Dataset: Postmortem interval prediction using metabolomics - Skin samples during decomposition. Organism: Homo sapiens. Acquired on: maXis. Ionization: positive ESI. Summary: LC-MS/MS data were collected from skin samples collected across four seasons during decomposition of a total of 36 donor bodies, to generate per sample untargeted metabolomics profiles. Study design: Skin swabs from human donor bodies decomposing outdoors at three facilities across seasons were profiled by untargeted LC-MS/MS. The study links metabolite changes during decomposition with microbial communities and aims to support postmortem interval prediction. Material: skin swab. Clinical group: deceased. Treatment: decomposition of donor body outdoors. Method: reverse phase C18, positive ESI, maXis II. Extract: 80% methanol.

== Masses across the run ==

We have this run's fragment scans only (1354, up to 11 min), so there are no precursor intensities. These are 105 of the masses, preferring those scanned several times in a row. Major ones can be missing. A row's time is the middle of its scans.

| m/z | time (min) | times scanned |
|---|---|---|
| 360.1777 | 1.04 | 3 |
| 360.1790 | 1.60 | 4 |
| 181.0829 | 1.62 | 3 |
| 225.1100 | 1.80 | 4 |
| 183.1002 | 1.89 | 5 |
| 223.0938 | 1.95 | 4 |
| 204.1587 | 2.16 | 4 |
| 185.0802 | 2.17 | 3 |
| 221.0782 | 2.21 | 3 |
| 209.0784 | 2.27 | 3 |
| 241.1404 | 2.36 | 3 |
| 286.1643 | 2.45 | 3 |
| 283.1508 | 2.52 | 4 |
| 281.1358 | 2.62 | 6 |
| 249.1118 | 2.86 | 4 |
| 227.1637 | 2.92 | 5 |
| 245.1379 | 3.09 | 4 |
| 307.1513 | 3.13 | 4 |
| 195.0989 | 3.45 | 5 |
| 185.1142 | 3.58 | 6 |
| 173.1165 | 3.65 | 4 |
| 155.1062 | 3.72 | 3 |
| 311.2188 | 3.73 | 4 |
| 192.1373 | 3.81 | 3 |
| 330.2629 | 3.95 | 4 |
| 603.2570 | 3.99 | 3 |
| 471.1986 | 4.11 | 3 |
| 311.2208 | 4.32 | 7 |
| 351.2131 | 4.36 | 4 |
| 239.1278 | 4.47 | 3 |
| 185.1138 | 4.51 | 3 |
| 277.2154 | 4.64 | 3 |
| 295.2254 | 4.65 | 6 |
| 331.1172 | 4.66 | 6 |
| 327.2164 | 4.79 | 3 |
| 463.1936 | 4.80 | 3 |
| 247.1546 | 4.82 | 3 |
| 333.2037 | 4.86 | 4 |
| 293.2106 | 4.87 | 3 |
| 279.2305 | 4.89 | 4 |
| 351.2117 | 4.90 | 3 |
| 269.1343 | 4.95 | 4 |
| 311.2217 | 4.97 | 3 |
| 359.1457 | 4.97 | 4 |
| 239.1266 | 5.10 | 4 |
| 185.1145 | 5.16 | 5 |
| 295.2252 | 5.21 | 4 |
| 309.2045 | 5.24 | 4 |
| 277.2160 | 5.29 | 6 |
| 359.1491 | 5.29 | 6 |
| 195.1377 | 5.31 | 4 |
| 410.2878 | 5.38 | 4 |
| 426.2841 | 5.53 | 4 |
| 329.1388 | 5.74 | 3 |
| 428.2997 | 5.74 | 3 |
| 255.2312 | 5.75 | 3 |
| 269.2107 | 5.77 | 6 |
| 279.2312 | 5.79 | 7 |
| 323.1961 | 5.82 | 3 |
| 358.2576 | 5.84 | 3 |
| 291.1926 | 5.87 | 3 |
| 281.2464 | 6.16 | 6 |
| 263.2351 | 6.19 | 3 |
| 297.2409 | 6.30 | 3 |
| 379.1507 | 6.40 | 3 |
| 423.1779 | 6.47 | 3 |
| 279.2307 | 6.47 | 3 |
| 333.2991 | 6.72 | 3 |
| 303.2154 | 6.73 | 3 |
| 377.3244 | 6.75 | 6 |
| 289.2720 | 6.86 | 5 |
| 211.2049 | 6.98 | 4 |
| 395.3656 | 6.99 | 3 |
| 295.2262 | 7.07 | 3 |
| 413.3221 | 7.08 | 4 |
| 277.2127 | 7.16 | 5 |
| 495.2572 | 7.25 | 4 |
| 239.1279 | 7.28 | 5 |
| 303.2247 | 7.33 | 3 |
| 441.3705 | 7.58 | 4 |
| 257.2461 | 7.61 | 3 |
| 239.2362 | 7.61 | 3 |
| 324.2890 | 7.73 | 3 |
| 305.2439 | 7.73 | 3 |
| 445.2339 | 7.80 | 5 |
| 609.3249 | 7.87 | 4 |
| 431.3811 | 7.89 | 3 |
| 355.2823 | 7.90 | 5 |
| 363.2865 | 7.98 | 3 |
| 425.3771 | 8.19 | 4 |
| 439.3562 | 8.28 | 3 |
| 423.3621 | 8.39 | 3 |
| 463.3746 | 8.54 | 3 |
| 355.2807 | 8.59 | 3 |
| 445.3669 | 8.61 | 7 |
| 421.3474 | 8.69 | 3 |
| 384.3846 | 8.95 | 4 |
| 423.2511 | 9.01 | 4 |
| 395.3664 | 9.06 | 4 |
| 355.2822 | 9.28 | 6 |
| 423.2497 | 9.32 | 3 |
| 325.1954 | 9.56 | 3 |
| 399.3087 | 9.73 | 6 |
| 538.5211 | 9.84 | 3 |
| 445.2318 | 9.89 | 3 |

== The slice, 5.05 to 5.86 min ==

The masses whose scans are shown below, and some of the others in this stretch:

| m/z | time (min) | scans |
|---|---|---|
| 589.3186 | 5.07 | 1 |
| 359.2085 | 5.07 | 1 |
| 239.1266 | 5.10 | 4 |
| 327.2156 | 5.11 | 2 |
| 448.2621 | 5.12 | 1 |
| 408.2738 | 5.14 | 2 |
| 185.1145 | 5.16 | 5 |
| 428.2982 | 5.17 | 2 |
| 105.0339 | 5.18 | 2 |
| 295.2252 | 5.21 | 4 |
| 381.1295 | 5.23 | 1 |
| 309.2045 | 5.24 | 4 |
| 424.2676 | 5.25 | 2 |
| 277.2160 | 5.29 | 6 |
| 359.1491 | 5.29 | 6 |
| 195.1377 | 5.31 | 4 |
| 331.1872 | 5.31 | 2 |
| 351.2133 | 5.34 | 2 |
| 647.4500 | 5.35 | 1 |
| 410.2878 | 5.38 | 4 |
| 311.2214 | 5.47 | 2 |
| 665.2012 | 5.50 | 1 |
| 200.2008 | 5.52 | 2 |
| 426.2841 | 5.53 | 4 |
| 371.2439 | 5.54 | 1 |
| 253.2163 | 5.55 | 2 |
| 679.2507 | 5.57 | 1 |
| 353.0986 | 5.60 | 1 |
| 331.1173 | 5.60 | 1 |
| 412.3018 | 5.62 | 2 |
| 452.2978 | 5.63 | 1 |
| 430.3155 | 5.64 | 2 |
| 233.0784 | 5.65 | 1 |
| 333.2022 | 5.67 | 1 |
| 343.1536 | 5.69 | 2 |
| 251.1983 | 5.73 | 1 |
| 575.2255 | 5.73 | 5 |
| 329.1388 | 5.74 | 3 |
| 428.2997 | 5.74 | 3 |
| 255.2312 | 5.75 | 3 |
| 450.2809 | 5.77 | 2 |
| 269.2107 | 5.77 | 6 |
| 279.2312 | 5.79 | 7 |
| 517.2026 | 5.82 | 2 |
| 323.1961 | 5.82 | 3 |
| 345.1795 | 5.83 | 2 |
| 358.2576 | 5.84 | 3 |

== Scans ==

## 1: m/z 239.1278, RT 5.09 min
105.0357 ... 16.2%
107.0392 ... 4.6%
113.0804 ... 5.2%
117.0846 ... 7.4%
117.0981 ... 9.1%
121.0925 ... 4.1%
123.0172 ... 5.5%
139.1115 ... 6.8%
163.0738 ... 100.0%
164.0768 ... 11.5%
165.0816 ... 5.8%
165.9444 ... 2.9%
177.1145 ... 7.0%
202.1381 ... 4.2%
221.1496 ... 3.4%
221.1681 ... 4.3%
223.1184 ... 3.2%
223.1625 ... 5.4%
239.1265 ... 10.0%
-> Likely formula C13H18O4 ([M+H]+, ion C13H19O4+). Class: Benzene and substituted derivatives. A better scan would help confirm this.
Fragment ions:
  139.1115 = C9H15O+
  163.0738 = C10H11O2+
  239.1265 = C13H19O4+ precursor
Candidates for C13H18O4 [M+H]+, with the chance of each:
  16% 1-(2-hydroxypropoxy)propan-2-yl benzoate, CC(O)COCC(C)OC(=O)c1ccccc1
  7% 1-(1-hydroxypropan-2-yloxy)propan-2-yl benzoate, CC(CO)OCC(C)OC(=O)c1ccccc1
  7% 2-(2-hydroxypropoxy)propyl benzoate, CC(O)COC(C)COC(=O)c1ccccc1
  5% 3-(3-hydroxypropoxy)propyl benzoate, O=C(OCCCOCCCO)c1ccccc1
  4% 2-(1-hydroxypropan-2-yloxy)propyl benzoate, CC(CO)OC(C)COC(=O)c1ccccc1
  61% something else

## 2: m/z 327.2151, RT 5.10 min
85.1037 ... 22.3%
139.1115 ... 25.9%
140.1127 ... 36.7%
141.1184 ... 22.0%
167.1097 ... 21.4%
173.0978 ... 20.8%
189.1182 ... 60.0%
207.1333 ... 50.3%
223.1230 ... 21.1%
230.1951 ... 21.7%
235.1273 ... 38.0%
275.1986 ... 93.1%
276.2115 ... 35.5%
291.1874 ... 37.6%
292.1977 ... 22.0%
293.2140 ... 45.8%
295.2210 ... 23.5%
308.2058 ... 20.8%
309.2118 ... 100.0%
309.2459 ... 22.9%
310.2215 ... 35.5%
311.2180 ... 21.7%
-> Tentative composition C18H31O5+. A better scan would help confirm this. Much of the strong signal is not assigned to this ion.

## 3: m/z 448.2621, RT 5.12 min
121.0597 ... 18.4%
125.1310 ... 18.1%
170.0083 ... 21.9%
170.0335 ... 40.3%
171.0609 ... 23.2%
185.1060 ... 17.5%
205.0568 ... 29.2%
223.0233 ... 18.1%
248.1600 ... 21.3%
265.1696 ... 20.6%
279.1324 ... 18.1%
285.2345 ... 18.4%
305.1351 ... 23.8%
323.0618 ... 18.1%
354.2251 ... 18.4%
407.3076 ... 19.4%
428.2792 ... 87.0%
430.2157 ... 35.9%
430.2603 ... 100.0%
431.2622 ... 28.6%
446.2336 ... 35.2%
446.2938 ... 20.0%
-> Low-mass fragments fit 125.1310 C9H17+. No formula scored well. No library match.

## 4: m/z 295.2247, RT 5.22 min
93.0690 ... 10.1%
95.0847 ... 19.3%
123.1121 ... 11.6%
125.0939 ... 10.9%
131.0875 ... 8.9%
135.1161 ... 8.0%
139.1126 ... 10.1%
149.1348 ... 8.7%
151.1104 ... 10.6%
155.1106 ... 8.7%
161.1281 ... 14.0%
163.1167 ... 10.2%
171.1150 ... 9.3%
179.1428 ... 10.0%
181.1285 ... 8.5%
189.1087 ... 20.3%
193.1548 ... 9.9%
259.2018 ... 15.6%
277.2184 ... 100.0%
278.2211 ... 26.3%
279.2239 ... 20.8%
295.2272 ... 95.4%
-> Ion formula C18H31O3+; adduct and structure open.
Fragment ions:
  93.0690 = C7H9+
  95.0847 = C7H11+
  135.1161 = C10H15+
  139.1126 = C9H15O+
  151.1104 = C10H15O+
  179.1428 = C12H19O+
  277.2184 = C18H29O2+
  295.2272 = C18H31O3+ precursor

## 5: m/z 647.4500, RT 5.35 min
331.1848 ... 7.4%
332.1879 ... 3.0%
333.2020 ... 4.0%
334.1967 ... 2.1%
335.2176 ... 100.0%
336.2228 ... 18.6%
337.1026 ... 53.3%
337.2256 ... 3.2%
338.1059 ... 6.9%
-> Ion formula C36H64NaO8+; adduct and structure open.
Fragment ions:
  331.1848 = C18H28NaO4+
  333.2020 = C18H30NaO4+
  335.2176 = C18H32NaO4+

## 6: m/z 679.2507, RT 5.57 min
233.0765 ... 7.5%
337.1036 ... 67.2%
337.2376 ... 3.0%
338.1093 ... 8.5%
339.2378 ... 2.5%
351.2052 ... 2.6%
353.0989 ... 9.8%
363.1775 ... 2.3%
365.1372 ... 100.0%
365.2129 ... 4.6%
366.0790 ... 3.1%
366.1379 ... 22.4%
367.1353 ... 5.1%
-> Likely formula C19H20O5 ([2M+Na]+, ion C38H40NaO10+). Another ion of the same compound would help confirm this.
Fragment ions:
  233.0765 = C11H14NaO4+

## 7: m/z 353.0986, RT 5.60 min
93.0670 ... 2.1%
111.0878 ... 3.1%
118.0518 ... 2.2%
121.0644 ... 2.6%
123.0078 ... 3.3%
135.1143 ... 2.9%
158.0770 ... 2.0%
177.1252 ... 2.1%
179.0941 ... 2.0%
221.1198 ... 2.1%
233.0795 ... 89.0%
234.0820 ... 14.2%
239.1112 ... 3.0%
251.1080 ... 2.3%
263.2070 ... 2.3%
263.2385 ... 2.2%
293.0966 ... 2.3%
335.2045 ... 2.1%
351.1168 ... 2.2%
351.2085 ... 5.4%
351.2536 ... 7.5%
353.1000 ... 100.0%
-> Likely formula C18H18O6 ([M+Na]+, ion C18H18NaO6+). A better scan would help confirm this.
Candidates for C18H18O6 [M+Na]+, with the chance of each:
  18% O=C(OCCOCCOC(=O)c1ccccc1O)c1ccccc1 (in silico)
  82% something else

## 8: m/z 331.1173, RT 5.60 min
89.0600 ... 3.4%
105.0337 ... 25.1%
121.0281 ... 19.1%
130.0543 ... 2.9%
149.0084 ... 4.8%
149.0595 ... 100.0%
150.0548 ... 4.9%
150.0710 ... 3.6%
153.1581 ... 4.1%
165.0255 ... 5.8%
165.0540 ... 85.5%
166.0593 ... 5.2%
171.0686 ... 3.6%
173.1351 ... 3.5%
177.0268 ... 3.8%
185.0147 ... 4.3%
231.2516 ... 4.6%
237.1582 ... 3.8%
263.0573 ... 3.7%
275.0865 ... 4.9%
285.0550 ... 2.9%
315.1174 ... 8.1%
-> Appears at about the same time as scan 7, and the two masses fit one molecule, C18H18O6, as [M+Na]+ there and [M+H]+ here. So this ion is probably C18H19O6+.
Fragment ions:
  105.0337 = C7H5O+
  121.0281 = C7H5O2+
  149.0084 = C4H5O6+
  149.0595 = C9H9O2+
  165.0540 = C9H9O3+
Candidates for C18H18O6 [M+H]+, with the chance of each:
  7% O=C(OCCOCCOC(=O)c1ccc(O)cc1)c1ccccc1 (in silico)
  4% O=C(OCCOCCOC(=O)c1ccccc1O)c1ccccc1 (in silico)
  89% something else

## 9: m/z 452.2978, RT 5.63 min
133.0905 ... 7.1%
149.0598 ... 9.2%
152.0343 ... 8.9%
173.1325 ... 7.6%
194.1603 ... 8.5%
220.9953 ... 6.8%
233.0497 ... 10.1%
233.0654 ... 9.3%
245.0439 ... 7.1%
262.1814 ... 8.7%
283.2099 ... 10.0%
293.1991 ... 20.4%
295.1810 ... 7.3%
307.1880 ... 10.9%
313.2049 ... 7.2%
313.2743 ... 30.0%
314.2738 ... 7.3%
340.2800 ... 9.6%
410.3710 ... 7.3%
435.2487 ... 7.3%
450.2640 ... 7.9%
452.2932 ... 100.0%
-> Ion formula C23H43NNaO6+; adduct and structure open. Another ion of the same compound would help confirm this.

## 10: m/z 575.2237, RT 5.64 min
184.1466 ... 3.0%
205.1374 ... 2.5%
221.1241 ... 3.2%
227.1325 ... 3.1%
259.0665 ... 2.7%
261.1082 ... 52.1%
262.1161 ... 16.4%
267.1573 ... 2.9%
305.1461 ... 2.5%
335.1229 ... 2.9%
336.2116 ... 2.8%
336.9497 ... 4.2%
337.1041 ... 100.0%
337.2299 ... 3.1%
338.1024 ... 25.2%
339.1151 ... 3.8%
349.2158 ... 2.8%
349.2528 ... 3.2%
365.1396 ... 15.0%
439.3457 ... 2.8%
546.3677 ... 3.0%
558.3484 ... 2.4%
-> Tentative composition C31H36NaO9+.
Fragment ions:
  261.1082 = C13H18NaO4+

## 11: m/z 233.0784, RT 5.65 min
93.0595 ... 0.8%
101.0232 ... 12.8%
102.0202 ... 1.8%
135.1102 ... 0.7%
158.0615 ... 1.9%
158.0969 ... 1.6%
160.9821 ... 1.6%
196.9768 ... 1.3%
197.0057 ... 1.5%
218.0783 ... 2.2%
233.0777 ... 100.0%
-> Likely formula C11H14O4 ([M+Na]+, ion C11H14NaO4+). Another ion of the same compound would help confirm this.
Fragment ions:
  101.0232 = C4H5O3+
  233.0777 = C11H14NaO4+ precursor

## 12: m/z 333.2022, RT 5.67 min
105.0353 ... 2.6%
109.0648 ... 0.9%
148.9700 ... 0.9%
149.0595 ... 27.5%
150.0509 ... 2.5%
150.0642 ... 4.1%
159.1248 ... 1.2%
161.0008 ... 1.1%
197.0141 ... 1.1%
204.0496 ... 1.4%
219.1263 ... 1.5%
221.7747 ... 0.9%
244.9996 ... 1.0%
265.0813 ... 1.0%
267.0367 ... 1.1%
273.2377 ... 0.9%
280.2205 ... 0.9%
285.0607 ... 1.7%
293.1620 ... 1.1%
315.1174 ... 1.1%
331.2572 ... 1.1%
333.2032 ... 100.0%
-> Tentative composition C20H29O4+. A better scan would help confirm this.
Fragment ions:
  105.0353 = C7H5O+
  149.0595 = C9H9O2+
  333.2032 = C20H29O4+ precursor

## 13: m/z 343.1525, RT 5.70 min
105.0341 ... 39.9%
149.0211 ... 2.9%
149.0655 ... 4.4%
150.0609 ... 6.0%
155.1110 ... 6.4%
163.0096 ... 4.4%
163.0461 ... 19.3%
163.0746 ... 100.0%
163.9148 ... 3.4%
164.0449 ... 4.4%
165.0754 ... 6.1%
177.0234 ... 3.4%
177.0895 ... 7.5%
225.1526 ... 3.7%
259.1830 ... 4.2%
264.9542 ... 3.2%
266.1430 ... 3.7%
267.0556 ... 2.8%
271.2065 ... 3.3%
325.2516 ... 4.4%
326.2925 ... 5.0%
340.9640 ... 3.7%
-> Tentatively Di(propylene glycol) dibenzoate, CC(COCC(C)OC(=O)c1ccccc1)OC(=O)c1ccccc1 (C20H22O5, [M+H]+). A better scan would help confirm this.
Fragment ions:
  105.0341 = C7H5O+
  163.0746 = C10H11O2+
  165.0754 = C6H13O5+
  177.0895 = C11H13O2+
Candidates for C20H22O5 [M+H]+, with the chance of each:
  50% Di(propylene glycol) dibenzoate, CC(COCC(C)OC(=O)c1ccccc1)OC(=O)c1ccccc1
  3% 2-(2-benzoyloxypropoxy)propyl benzoate, CC(COC(=O)c1ccccc1)OCC(C)OC(=O)c1ccccc1
  47% something else

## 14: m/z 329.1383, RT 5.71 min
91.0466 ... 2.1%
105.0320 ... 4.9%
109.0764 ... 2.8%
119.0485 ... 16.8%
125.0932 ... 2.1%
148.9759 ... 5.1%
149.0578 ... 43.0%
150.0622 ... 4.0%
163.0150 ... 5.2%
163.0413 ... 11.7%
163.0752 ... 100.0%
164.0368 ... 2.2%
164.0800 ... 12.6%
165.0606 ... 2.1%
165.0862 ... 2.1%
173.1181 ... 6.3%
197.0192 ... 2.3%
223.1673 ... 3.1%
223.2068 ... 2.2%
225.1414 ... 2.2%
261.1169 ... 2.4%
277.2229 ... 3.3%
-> Tentative composition C19H21O5+. A better scan would help confirm this.
Fragment ions:
  105.0320 = C7H5O+
  119.0485 = C8H7O+
  163.0752 = C10H11O2+

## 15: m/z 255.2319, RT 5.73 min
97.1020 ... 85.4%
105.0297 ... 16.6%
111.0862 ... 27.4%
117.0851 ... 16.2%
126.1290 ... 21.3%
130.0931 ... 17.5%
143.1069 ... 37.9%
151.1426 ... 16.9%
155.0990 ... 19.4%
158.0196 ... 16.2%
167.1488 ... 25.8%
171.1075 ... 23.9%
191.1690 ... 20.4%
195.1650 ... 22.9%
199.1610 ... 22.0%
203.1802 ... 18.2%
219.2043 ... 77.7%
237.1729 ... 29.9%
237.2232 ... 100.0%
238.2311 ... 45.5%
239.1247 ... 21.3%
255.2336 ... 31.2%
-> Tentatively the lipid FA 16:1 (C16H30O2, [M+H]+). Much of the strong signal is not assigned to this ion.

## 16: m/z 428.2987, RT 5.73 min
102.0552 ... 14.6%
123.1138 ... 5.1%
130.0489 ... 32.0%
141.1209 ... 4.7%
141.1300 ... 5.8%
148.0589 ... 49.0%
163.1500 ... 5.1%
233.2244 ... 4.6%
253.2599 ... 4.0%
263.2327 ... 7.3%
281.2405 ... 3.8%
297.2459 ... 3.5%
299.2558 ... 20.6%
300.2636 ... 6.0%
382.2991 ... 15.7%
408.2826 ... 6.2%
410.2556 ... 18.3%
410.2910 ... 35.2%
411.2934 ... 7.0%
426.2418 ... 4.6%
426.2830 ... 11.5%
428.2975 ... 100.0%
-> Likely formula C23H41NO6 ([M+H]+, ion C23H42NO6+).
Fragment ions:
  102.0552 = C4H8NO2+
  130.0489 = C5H8NO3+
  148.0589 = C5H10NO4+
  163.1500 = C12H19+
  233.2244 = C17H29+
  299.2558 = C18H35O3+
  382.2991 = C22H40NO4+
  410.2910 = C23H40NO5+
  428.2975 = C23H42NO6+ precursor

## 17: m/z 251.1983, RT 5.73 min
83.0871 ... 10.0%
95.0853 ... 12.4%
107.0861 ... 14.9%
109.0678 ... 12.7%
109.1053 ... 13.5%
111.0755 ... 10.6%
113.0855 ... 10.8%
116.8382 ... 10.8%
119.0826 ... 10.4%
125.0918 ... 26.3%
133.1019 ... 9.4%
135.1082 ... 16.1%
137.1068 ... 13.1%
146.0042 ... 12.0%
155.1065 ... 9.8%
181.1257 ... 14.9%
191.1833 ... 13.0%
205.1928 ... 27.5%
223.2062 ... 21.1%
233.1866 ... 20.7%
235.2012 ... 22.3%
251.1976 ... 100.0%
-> Precursor loses CO to 223.2062, CH2O2 to 205.1928. Low-mass fragments fit 107.0861 C8H11+, 83.0871 C6H11+. No formula scored well. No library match.

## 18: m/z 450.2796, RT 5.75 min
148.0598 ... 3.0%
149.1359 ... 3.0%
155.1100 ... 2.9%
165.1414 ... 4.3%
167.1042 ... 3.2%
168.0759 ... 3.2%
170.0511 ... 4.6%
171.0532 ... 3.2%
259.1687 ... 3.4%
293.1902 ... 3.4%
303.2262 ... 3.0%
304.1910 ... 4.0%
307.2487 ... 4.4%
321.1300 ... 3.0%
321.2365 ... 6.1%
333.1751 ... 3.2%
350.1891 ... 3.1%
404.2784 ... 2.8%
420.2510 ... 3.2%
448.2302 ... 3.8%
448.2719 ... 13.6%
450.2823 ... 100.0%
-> Comes out with scan 16, and the two masses fit one molecule, C23H41NO6, as [M+H]+ there and [M+Na]+ here. So this ion is probably C23H41NNaO6+.

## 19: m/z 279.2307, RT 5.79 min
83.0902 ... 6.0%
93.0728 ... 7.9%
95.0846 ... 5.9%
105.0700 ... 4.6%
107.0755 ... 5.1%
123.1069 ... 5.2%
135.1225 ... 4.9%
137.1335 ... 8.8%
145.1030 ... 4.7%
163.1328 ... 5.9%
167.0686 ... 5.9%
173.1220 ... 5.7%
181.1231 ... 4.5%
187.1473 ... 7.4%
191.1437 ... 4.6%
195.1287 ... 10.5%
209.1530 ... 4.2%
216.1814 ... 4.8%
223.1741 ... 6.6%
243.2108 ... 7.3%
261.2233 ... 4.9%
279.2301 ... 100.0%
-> Tentative composition C18H31O2+.

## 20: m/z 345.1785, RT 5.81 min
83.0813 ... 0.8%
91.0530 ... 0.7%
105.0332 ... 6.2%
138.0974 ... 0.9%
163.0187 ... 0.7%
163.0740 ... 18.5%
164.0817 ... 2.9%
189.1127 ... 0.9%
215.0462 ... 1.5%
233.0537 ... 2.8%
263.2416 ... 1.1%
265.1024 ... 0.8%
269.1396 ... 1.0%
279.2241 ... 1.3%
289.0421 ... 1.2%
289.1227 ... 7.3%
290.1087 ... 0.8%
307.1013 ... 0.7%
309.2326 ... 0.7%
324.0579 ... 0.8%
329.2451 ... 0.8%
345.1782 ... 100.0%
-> Tentative composition C19H25N2O4+. A better scan would help confirm this.
Fragment ions:
  105.0332 = C7H5O+
  163.0740 = C10H11O2+
  189.1127 = C9H17O4+
  215.0462 = C11H7N2O3+
  233.0537 = C11H9N2O4+
  345.1782 = C19H25N2O4+ precursor

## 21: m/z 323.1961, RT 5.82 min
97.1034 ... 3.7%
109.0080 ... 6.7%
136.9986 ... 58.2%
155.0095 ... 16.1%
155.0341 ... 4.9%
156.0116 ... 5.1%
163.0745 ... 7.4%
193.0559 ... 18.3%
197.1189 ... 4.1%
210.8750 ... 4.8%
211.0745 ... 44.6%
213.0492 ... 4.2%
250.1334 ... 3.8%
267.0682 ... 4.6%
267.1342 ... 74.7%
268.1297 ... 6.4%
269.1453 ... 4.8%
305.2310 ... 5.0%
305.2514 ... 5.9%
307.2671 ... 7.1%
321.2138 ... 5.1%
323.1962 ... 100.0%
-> Tentatively butyl 3-dibutoxyphosphorylpropanoate, CCCCOC(=O)CCP(=O)(OCCCC)OCCCC (C15H31O5P, [M+H]+). Class: Organic phosphonic acids and derivatives. A better scan would help confirm this.
Fragment ions:
  136.9986 = C3H6O4P+
  155.0095 = C3H8O5P+
  163.0745 = C10H11O2+
  211.0745 = C7H16O5P+
  267.1342 = C11H24O5P+
  323.1962 = C15H32O5P+ precursor
Candidates for C15H31O5P [M+H]+, with the chance of each:
  67% butyl 3-dibutoxyphosphorylpropanoate, CCCCOC(=O)CCP(=O)(OCCCC)OCCCC
  33% something else

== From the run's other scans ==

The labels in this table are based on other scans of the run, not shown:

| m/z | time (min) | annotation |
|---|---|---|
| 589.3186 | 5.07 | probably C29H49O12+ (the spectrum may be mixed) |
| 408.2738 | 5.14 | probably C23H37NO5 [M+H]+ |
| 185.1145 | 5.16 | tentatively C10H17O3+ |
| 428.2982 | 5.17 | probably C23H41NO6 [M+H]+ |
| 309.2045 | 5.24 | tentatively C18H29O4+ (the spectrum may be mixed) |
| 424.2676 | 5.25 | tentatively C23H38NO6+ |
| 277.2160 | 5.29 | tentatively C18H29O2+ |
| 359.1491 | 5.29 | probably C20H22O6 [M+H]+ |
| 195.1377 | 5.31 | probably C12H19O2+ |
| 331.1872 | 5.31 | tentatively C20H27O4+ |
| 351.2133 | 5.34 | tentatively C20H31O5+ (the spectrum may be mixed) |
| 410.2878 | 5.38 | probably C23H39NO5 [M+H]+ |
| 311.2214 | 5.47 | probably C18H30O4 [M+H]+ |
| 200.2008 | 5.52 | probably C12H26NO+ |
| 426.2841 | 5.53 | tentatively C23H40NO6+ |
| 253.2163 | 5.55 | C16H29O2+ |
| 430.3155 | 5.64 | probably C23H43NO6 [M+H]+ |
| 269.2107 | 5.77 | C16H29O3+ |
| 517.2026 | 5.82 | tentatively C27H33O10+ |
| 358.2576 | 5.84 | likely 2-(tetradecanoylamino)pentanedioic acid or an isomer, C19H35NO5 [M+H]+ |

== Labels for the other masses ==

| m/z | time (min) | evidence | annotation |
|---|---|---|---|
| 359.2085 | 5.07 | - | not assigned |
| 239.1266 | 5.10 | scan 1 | probably C13H18O4 [M+H]+ |
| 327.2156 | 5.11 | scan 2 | tentatively C18H31O5+ (the spectrum may be mixed) |
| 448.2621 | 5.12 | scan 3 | not assigned |
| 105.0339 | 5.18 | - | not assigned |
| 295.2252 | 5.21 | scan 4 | C18H31O3+ |
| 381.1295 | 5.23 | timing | probably [M+Na]+ of the molecule that gives 359.1491 (C20H22O6) |
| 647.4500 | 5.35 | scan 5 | C36H64NaO8+ |
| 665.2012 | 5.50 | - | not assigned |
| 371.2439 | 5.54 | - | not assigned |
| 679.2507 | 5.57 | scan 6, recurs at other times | probably C19H20O5 [2M+Na]+ (perhaps background, or a peak's tail) |
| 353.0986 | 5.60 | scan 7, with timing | probably [M+Na]+ of the molecule that gives 331.1173 (C18H18O6) |
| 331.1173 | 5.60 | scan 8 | probably C18H18O6 [M+H]+ |
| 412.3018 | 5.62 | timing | probably [M+H-H2O]+ of the molecule that gives 430.3155 (C23H43NO6) |
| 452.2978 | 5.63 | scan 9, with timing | probably [M+Na]+ of the molecule that gives 430.3155 (C23H43NO6) |
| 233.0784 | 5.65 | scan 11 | probably C11H14O4 [M+Na]+ |
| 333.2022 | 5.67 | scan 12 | tentatively C20H29O4+ |
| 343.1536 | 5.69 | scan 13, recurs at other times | tentatively Di(propylene glycol) dibenzoate, C20H22O5 [M+H]+, usually a lab contaminant (perhaps background, or a peak's tail) |
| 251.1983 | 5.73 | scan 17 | not assigned |
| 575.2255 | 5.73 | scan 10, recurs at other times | tentatively C31H36NaO9+ (perhaps background, or a peak's tail) |
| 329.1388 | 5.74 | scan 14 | tentatively C19H21O5+ |
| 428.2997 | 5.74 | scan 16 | probably C23H41NO6 [M+H]+ |
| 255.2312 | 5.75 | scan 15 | tentatively FA 16:1, C16H30O2 [M+H]+ (the spectrum may be mixed) |
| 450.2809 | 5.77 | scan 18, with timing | probably [M+Na]+ of the molecule that gives 428.2997 (C23H41NO6) |
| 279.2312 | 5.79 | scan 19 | tentatively C18H31O2+ |
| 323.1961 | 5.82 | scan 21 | tentatively butyl 3-dibutoxyphosphorylpropanoate, C15H31O5P [M+H]+, usually a lab contaminant |
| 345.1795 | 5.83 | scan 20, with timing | tentatively C19H25N2O4+, though it may just be [M+Na]+ of the molecule that gives 323.1961 (tentatively butyl 3-dibutoxyphosphorylpropanoate), usually a lab contaminant |

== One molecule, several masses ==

- At 5.29 min, 2 masses probably come from one molecule, C20H22O6: 359.1491 [M+H]+ and 381.1295 [M+Na]+.
- At 5.60 min, 2 masses probably come from one molecule, C18H18O6: 331.1173 [M+H]+ and 353.0986 [M+Na]+.
- At 5.64 min, 3 masses probably come from one molecule, C23H43NO6: 430.3155 [M+H]+, 452.2978 [M+Na]+ and 412.3018 [M+H-H2O]+.
- At 5.74 min, 2 masses probably come from one molecule, C23H41NO6: 428.2997 [M+H]+ and 450.2809 [M+Na]+.